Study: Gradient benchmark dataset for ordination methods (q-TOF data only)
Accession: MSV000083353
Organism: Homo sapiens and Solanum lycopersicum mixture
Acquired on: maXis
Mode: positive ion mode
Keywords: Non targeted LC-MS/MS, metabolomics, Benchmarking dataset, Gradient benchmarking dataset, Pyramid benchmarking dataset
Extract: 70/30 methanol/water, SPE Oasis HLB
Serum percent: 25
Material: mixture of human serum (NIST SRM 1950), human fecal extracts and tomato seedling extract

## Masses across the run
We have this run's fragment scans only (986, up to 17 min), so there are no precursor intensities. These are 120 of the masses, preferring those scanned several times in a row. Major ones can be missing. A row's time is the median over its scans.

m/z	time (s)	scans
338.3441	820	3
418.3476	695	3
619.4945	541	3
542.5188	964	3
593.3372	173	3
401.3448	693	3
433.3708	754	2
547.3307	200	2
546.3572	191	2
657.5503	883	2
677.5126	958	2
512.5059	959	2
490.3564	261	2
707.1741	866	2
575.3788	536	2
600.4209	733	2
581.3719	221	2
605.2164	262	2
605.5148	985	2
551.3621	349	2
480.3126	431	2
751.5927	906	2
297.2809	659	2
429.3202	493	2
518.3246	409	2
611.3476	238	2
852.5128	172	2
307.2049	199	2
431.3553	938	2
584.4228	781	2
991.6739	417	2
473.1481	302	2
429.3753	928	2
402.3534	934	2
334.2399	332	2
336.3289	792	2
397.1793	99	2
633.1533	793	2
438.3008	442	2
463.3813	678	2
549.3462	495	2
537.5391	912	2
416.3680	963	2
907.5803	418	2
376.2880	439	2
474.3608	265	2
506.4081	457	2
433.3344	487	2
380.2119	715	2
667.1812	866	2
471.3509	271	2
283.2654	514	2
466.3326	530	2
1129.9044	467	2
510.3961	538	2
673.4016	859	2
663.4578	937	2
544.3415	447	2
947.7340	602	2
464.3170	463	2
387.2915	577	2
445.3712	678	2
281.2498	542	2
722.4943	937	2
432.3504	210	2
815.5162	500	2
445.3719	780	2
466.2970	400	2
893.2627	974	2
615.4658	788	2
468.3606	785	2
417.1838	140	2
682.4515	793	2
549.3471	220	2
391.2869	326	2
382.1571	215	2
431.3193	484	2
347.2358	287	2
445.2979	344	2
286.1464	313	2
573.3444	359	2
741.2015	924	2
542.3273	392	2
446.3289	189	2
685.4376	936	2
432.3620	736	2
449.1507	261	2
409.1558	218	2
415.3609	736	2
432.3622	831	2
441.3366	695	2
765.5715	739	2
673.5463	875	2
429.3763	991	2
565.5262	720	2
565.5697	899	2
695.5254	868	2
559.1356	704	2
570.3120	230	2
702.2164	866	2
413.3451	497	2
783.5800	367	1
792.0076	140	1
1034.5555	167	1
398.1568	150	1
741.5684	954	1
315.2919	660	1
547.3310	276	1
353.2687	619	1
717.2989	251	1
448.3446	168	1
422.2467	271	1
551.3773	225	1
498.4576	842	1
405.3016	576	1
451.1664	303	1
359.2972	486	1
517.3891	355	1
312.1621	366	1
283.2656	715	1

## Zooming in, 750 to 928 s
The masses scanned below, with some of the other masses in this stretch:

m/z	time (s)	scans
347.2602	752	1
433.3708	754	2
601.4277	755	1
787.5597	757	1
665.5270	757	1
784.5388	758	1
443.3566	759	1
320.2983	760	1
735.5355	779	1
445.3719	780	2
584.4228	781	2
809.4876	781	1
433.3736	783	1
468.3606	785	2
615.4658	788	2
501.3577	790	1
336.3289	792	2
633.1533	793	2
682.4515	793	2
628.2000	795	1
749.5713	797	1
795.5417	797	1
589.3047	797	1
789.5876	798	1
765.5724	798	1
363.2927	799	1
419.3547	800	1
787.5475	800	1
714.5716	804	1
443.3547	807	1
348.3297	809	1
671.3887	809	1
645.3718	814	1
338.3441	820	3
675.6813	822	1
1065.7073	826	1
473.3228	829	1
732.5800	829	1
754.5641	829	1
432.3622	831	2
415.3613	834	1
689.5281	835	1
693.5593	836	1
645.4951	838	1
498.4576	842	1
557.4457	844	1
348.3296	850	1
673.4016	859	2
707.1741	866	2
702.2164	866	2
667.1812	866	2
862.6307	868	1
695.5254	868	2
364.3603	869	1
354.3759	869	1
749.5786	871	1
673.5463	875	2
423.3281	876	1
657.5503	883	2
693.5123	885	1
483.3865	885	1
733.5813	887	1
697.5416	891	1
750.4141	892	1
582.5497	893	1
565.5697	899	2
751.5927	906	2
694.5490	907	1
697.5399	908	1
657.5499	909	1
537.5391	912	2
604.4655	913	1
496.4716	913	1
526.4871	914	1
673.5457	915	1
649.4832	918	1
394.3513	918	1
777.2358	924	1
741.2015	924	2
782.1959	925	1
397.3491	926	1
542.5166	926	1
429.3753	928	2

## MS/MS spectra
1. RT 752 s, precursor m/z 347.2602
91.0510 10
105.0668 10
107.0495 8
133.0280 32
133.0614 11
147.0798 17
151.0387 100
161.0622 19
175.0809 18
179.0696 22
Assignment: Tentative formulas, best first: C22H35O3+ 0.52. Under C22H35O3+: assigned ions: 179.0696 C10H11O3+, 151.0387 C8H7O3+, 147.0798 C10H11O+, 133.0280 C8H5O2+, 107.0495 C7H7O+.

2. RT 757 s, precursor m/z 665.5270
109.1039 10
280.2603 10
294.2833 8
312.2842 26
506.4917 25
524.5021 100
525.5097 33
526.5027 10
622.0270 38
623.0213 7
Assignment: Best ion formula, uncertain: C35H74N2O7P+.
Peak formulas, by exact mass:
- 506.4917 C33H64NO2+
- 524.5021 C33H66NO3+

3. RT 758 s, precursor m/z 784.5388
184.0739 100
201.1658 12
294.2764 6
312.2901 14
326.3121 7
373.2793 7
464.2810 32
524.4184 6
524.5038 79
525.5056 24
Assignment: Ion C39H79NO12P+, likely [M+H]+ of C39H78NO12P; structure open. Likely class: Sphingolipids.
Peak formulas, by exact mass:
- 184.0739 C5H15NO4P+
- 312.2901 C19H38NO2+
- 524.4184 C27H58NO8+
- 524.5038 C33H66NO3+

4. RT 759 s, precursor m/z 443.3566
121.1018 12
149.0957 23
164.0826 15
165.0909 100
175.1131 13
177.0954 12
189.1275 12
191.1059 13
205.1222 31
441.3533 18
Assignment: Best ion formula, uncertain: C29H47O3+. Likely class: Prenol lipids.
Peak formulas, by exact mass:
- 121.1018 C9H13+
- 149.0957 C10H13O+
- 164.0826 C10H12O2+•
- 165.0909 C10H13O2+
- 189.1275 C13H17O+
- 191.1059 C12H15O2+
- 205.1222 C13H17O2+

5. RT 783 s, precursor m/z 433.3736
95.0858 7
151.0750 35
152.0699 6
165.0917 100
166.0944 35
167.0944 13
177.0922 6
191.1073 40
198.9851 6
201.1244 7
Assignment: Small ions: 165.0917 C10H13O2+, 95.0858 C7H11+.

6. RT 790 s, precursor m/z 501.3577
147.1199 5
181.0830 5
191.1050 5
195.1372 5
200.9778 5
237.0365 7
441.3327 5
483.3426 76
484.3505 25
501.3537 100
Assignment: Tentative formulas, best first: C26H49N2O7+ 0.10. Precursor loses H2O to 483.3426.

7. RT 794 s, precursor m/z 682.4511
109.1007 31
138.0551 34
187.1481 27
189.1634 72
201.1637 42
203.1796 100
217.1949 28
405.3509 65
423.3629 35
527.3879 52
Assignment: Tentatively 7-Epizucchini factor A, CC1(COC(=O)c2ccccc2)CCC2(C)CCC3(C)C4=C(CCC3(C)C2C1)C1(C)CCC(OC(=O)c2ccc(N)cc2)C(C)(C)C1CC4O or a related isomer (C44H59NO5, [M+H]+).
Candidates for C44H59NO5 [M+H]+, with the chance of each:
- 7-Epizucchini factor A, CC1(COC(=O)c2ccccc2)CCC2(C)CCC3(C)C4=C(CCC3(C)C2C1)C1(C)CCC(OC(=O)c2ccc(N)cc2)C(C)(C)C1CC4O 30%
- not listed 70%
Peak formulas, by exact mass:
- 109.1007 C8H13+
- 138.0551 C7H8NO2+
- 187.1481 C14H19+
- 189.1634 C14H21+
- 201.1637 C15H21+
- 203.1796 C15H23+
- 217.1949 C16H25+
- 405.3509 C30H45+
- 423.3629 C30H47O+
- 527.3879 C37H51O2+

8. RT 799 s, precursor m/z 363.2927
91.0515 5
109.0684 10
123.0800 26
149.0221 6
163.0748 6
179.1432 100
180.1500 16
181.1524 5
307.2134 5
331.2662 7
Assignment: Ion C23H39O3+, likely [M+H]+ of C23H38O3; structure open.
Candidates for C23H38O3 [M+H]+, with the chance of each:
- methyl 11-(3,4-dimethyl-5-pentylfuran-2-yl)undec-10-enoate, CCCCCc1oc(C=CCCCCCCCCC(=O)OC)c(C)c1C 42%
- not listed 58%
Peak formulas, by exact mass:
- 123.0800 C8H11O+
- 163.0748 C10H11O2+
- 179.1432 C12H19O+

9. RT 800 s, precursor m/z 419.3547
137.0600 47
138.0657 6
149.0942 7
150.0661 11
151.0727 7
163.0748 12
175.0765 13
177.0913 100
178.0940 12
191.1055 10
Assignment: Ion C27H47O3+, likely [M+H]+ of C27H46O3; structure open. Likely class: Prenol lipids.
Candidates for C27H46O3 [M+H]+, with the chance of each:
- Cc1cc(O)cc2c1OC(C)(CCCC(C)CCCC(C)CCCC(C)CO)CC2 11%
- not listed 89%
Peak formulas, by exact mass:
- 137.0600 C8H9O2+
- 163.0748 C10H11O2+
- 177.0913 C11H13O2+

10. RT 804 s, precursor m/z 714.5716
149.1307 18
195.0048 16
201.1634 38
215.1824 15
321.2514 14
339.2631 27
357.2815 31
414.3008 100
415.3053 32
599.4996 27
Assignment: Best ion formula, uncertain: C44H76NO6+.

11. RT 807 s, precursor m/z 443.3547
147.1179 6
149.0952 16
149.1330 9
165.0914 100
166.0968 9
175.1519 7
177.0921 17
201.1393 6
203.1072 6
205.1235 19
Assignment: Ion C29H47O3+, likely [M+H]+ of C29H46O3; structure open.
Peak formulas, by exact mass:
- 149.0952 C10H13O+
- 149.1330 C11H17+
- 165.0914 C10H13O2+
- 203.1072 C13H15O2+

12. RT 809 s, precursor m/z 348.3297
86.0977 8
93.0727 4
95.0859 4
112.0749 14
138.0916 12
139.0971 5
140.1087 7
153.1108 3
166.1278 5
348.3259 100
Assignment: Best ion formula, uncertain: C23H42NO+.

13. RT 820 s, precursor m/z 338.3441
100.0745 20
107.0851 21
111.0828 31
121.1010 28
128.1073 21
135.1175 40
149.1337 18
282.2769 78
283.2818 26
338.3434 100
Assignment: The ion is C22H44NO+. A better scan would help confirm this.

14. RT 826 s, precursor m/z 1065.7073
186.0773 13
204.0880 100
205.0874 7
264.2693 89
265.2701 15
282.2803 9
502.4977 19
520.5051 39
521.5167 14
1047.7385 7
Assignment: The ion is C54H101N2O18+.

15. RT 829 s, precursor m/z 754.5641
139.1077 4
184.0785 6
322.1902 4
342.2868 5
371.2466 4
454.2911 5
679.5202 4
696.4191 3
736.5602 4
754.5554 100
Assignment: Best ion formula, uncertain: C44H77NNaO7+. This ion alone may not settle the call.

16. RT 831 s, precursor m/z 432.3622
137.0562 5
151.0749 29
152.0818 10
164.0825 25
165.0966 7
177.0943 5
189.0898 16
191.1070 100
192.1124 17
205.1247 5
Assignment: Tentative formulas, best first: C26H46N3O2+ 0.18. Small ions: 152.0818 C7H10N3O+.

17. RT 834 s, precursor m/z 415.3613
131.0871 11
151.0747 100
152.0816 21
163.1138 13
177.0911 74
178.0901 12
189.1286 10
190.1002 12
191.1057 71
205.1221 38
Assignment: Best ion formula, uncertain: C28H47O2+. Likely class: Prenol lipids. A better scan would help confirm this.
Candidates for C28H46O2 [M+H]+, with the chance of each:
- CC(C)=CCCC(C)CCCC(C)CCCC1(C)CCc2cc(O)c(C)c(C)c2O1 20%
- CC(C)=CCCC(C)CCCC(C)CCCC1(C)CCc2c(C)c(O)cc(C)c2O1 9%
- not listed 71%
Peak formulas, by exact mass:
- 151.0747 C9H11O2+
- 177.0911 C11H13O2+
- 205.1221 C13H17O2+

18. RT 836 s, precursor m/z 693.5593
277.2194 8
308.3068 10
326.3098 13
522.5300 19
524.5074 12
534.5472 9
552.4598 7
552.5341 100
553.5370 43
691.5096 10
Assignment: Probably PE-Cer 35:0;O3, C37H77N2O7P, as [M+H]+. A better scan would help confirm this.
Peak formulas, by exact mass:
- 552.5341 C35H70NO3+

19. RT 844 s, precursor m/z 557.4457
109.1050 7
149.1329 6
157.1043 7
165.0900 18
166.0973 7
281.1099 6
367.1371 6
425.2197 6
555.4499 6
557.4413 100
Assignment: Small ions: 166.0973 C8H12N3O+, 149.1329 C11H17+.

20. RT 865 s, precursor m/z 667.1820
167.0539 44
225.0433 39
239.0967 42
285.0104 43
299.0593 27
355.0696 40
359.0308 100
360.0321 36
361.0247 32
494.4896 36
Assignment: Reads as siloxane background ion.

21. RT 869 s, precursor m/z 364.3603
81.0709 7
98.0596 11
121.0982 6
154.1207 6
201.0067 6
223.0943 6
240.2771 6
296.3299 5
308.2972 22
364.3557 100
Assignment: Best ion formula, uncertain: C24H46NO+. A better scan would help confirm this.

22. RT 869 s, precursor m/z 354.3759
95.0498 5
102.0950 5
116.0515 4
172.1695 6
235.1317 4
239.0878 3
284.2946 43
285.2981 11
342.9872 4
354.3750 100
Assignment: [M+H]+ of C23H47NO; probably amylamine-C18:0, CCCCCCCCCCCCCCCCCC(=O)NCCCCC or a near isomer.
Candidates for C23H47NO [M+H]+, with the chance of each:
- amylamine-C18:0, CCCCCCCCCCCCCCCCCC(=O)NCCCCC 13%
- N-(3-methylbutyl)octadecanamide, CCCCCCCCCCCCCCCCCC(=O)NCCC(C)C 4%
- not listed 83%
Peak formulas, by exact mass:
- 172.1695 C10H22NO+
- 284.2946 C18H38NO+ (C5H10 lost)
- 354.3750 C23H48NO+ precursor

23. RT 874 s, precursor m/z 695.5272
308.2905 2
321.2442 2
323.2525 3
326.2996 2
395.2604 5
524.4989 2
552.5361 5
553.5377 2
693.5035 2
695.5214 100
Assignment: Best ion formula, uncertain: C42H72NaO6+. A better scan would help confirm this.

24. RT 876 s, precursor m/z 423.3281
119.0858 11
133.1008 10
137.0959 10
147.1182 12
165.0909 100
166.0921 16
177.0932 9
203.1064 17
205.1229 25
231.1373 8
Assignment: Ion C29H43O2+, likely [M+H]+ of C29H42O2; structure open. Likely class: Prenol lipids.
Peak formulas, by exact mass:
- 119.0858 C9H11+
- 133.1008 C10H13+
- 137.0959 C9H13O+
- 165.0909 C10H13O2+
- 203.1064 C13H15O2+
- 205.1229 C13H17O2+
- 231.1373 C15H19O2+

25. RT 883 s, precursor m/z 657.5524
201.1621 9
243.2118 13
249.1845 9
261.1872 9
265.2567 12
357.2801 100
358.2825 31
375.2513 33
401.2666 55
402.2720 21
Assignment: Ion C42H73O5+, likely [M+H]+ of C42H72O5; structure open. Likely class: Steroids and steroid derivatives. A better scan would help confirm this.
Candidates for C42H72O5 [M+H]+, with the chance of each:
- CCCCCCCCC=CCCCCCCCC(=O)OC1CCC2(C)C(CCC3C2CC(O)C2(C)C(C(C)CCC(=O)O)CCC32)C1 12%
- CCCCCCCCC=CCCCCCCCC(=O)OC1CCC2(C)C(C1)CC(O)C1C2CCC2(C)C(C(C)CCC(=O)O)CCC12 (in silico) 9%
- CCCCCCCCC=CCCCCCCCC(=O)OC1CC2CC(O)CCC2(C)C2CCC3(C)C(C(C)CCC(=O)O)CCC3C12 4%
- not listed 75%
Peak formulas, by exact mass:
- 243.2118 C18H27+
- 249.1845 C16H25O2+
- 357.2801 C24H37O2+
- 375.2513 C23H35O4+
- 401.2666 C25H37O4+

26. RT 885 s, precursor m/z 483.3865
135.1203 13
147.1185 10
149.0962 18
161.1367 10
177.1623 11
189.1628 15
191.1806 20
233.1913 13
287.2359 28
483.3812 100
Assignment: The ion is C32H51O3+.

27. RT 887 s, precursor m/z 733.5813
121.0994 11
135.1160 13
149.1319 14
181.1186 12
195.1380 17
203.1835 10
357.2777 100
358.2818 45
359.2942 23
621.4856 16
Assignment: Best ion formula, uncertain: C48H77O5+. Likely class: Steroids and steroid derivatives.
Candidates for C48H76O5 [M+H]+, with the chance of each:
- CCC=CCC=CCC=CCC=CCC=CCCCCCCCC(=O)OC1CCC2(C)C(CCC3C2CC(O)C2(C)C(C(C)CCC(=O)O)CCC32)C1 40%
- not listed 60%
Peak formulas, by exact mass:
- 135.1160 C10H15+
- 149.1319 C11H17+
- 195.1380 C12H19O2+
- 357.2777 C24H37O2+
- 359.2942 C24H39O2+
- 621.4856 C41H65O4+

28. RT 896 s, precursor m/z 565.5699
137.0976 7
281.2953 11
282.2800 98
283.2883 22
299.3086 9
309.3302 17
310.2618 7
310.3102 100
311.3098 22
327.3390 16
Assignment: [M+H]+ of C36H72N2O2; probably N-[2-(hexadecanoylamino)ethyl]octadecanamide, CCCCCCCCCCCCCCCCCC(=O)NCCNC(=O)CCCCCCCCCCCCCCC or a near isomer. Likely class: Fatty Acyls. A better scan would help confirm this.
Peak formulas, by exact mass:
- 281.2953 C18H37N2+
- 282.2800 C18H36NO+
- 310.3102 C20H40NO+

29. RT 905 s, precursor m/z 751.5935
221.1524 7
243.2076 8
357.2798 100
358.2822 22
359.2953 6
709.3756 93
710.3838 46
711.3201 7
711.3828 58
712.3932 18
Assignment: Best ion formula, uncertain: C48H79O6+. A better scan would help confirm this. Much of the strong signal is not assigned to this ion.

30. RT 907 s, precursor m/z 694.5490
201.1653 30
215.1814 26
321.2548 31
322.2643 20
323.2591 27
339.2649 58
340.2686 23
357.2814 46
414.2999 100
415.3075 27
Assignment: Best ion formula, uncertain: C44H72NO5+. A better scan would help confirm this.

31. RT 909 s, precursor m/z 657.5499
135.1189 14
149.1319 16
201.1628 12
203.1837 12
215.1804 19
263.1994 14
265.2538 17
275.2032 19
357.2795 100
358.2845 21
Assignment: Ion C42H73O5+, likely [M+H]+ of C42H72O5; structure open. Likely class: Steroids and steroid derivatives.
Peak formulas, by exact mass:
- 149.1319 C11H17+
- 201.1628 C15H21+
- 215.1804 C16H23+
- 263.1994 C17H27O2+
- 265.2538 C18H33O+
- 357.2795 C24H37O2+

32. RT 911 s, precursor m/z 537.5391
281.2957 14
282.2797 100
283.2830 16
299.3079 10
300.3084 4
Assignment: Tentatively N-[2-(hexadecanoylamino)ethyl]hexadecanamide, CCCCCCCCCCCCCCCC(=O)NCCNC(=O)CCCCCCCCCCCCCCC or a related isomer (C34H68N2O2, [M+H]+). Likely class: Fatty Acyls.
Candidates for C34H68N2O2 [M+H]+, with the chance of each:
- N-[2-(hexadecanoylamino)ethyl]hexadecanamide, CCCCCCCCCCCCCCCC(=O)NCCNC(=O)CCCCCCCCCCCCCCC 49%
- not listed 51%
Peak formulas, by exact mass:
- 281.2957 C18H37N2+
- 282.2797 C18H36NO+

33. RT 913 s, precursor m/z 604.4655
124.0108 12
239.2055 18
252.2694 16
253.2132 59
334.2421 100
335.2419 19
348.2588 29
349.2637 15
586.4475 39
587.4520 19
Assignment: Tentatively CCCCCCCCC=CCCCCC(O)C(=O)NC(CS(=O)(=O)O)C(O)CCCCCCCCCCCCCC or a related isomer (C33H65NO6S, [M+H]+). Likely class: Fatty Acyls.
Peak formulas, by exact mass:
- 252.2694 C17H34N+
- 334.2421 C17H36NO3S+
- 335.2419 C17H35O6+
- 586.4475 C33H64NO5S+ (H2O lost)

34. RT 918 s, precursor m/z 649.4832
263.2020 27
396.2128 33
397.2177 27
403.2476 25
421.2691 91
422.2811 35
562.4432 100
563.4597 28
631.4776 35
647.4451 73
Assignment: Best ion formula, uncertain: C40H66NaO5+. This ion alone may not settle the call.

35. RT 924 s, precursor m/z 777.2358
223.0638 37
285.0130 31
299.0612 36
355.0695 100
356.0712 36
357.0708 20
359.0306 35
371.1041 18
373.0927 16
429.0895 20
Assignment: Reads as siloxane background ion.

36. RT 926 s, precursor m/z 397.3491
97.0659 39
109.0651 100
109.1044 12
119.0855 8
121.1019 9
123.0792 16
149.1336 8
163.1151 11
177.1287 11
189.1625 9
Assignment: Best ion formula, uncertain: C28H45O+. Likely class: Steroids and steroid derivatives.
Candidates for C28H44O [M+H]+, with the chance of each:
- C=CC(C)CCCC(C)C1CCC2C3CCC4=CC(=O)CCC4(C)C3CCC12C 13%
- Ergosta-4,24(28)-dien-3-one, C=C(CCC(C)C1CCC2C3CCC4=CC(=O)CCC4(C)C3CCC12C)C(C)C 9%
- C=C(C)C(C)CCC(C)C1CCC2C3CCC4=CC(=O)CCC4(C)C3CCC12C 9%
- CC(C)=C(C)CCC(C)C1CCC2C3CCC4=CC(=O)CCC4(C)C3CCC12C 7%
- CC(C)C(C)C=CC(C)C1CCC2C3CCC4=CC(=O)CCC4(C)C3CCC12C 5%
- not listed 57%
Peak formulas, by exact mass:
- 109.0651 C7H9O+
- 119.0855 C9H11+
- 121.1019 C9H13+

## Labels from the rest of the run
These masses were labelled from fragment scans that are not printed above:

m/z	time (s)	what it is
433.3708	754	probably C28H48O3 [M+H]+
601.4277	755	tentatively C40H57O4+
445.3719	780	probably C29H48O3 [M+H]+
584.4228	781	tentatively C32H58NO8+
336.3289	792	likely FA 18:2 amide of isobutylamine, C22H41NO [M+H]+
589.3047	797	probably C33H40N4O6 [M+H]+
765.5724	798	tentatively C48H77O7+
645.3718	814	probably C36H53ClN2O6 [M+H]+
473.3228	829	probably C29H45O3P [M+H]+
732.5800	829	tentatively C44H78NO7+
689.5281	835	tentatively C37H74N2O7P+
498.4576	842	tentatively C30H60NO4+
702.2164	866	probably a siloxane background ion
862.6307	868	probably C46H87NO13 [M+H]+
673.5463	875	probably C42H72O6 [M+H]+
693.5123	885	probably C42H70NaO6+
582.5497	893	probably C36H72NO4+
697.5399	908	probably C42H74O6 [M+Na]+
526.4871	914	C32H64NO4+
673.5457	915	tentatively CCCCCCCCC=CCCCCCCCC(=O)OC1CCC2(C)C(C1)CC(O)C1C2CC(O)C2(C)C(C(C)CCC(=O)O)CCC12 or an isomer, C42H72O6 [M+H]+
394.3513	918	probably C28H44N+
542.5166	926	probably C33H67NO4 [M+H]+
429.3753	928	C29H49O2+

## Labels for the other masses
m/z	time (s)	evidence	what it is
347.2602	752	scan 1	unknown
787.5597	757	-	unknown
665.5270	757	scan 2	tentatively C35H74N2O7P+
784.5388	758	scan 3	probably C39H78NO12P [M+H]+
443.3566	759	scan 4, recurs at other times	tentatively C29H47O3+ (perhaps background, or a peak's tail)
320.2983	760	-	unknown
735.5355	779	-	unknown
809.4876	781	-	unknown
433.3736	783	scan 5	unknown
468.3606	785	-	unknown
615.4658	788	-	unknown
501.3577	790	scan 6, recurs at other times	unknown (perhaps background, or a peak's tail)
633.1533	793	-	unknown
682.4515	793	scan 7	tentatively 7-Epizucchini factor A or an isomer, C44H59NO5 [M+H]+
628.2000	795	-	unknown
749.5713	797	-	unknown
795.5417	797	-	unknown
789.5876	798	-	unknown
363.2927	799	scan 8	probably C23H38O3 [M+H]+
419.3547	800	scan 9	probably C27H46O3 [M+H]+
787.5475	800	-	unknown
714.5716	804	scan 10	tentatively C44H76NO6+
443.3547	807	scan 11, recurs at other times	probably C29H46O3 [M+H]+ (perhaps background, or a peak's tail)
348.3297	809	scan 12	tentatively C23H42NO+
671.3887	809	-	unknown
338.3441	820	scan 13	probably C22H44NO+
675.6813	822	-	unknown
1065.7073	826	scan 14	probably C54H101N2O18+
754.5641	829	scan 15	tentatively C44H77NNaO7+
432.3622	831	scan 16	unknown
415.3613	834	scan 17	tentatively C28H47O2+
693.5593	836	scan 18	likely PE-Cer 35:0;O3, C37H77N2O7P [M+H]+
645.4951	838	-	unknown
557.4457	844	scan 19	unknown
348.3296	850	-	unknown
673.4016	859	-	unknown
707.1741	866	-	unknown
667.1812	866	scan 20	probably a siloxane background ion
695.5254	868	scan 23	tentatively C42H72NaO6+
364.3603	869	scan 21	tentatively C24H46NO+
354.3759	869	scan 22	likely amylamine-C18:0 or an isomer, C23H47NO [M+H]+
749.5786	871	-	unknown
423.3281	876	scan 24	probably C29H42O2 [M+H]+
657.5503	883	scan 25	probably C42H72O5 [M+H]+
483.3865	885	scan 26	probably C32H51O3+
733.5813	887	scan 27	tentatively C48H77O5+
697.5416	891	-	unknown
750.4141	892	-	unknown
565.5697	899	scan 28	likely N-[2-(hexadecanoylamino)ethyl]octadecanamide or an isomer, C36H72N2O2 [M+H]+, usually a lab contaminant
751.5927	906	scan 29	tentatively C48H79O6+ (the spectrum may be mixed)
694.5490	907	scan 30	tentatively C44H72NO5+
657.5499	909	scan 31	probably C42H72O5 [M+H]+
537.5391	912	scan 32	tentatively N-[2-(hexadecanoylamino)ethyl]hexadecanamide or an isomer, C34H68N2O2 [M+H]+, usually a lab contaminant
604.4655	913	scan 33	tentatively CCCCCCCCC=CCCCCC(O)C(=O)NC(CS(=O)(=O)O)C(O)CCCCCCCCCCCCCC or an isomer, C33H65NO6S [M+H]+
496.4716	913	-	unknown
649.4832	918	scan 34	tentatively C40H66NaO5+
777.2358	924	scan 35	probably a siloxane background ion
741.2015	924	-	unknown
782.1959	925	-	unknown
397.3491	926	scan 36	tentatively C28H45O+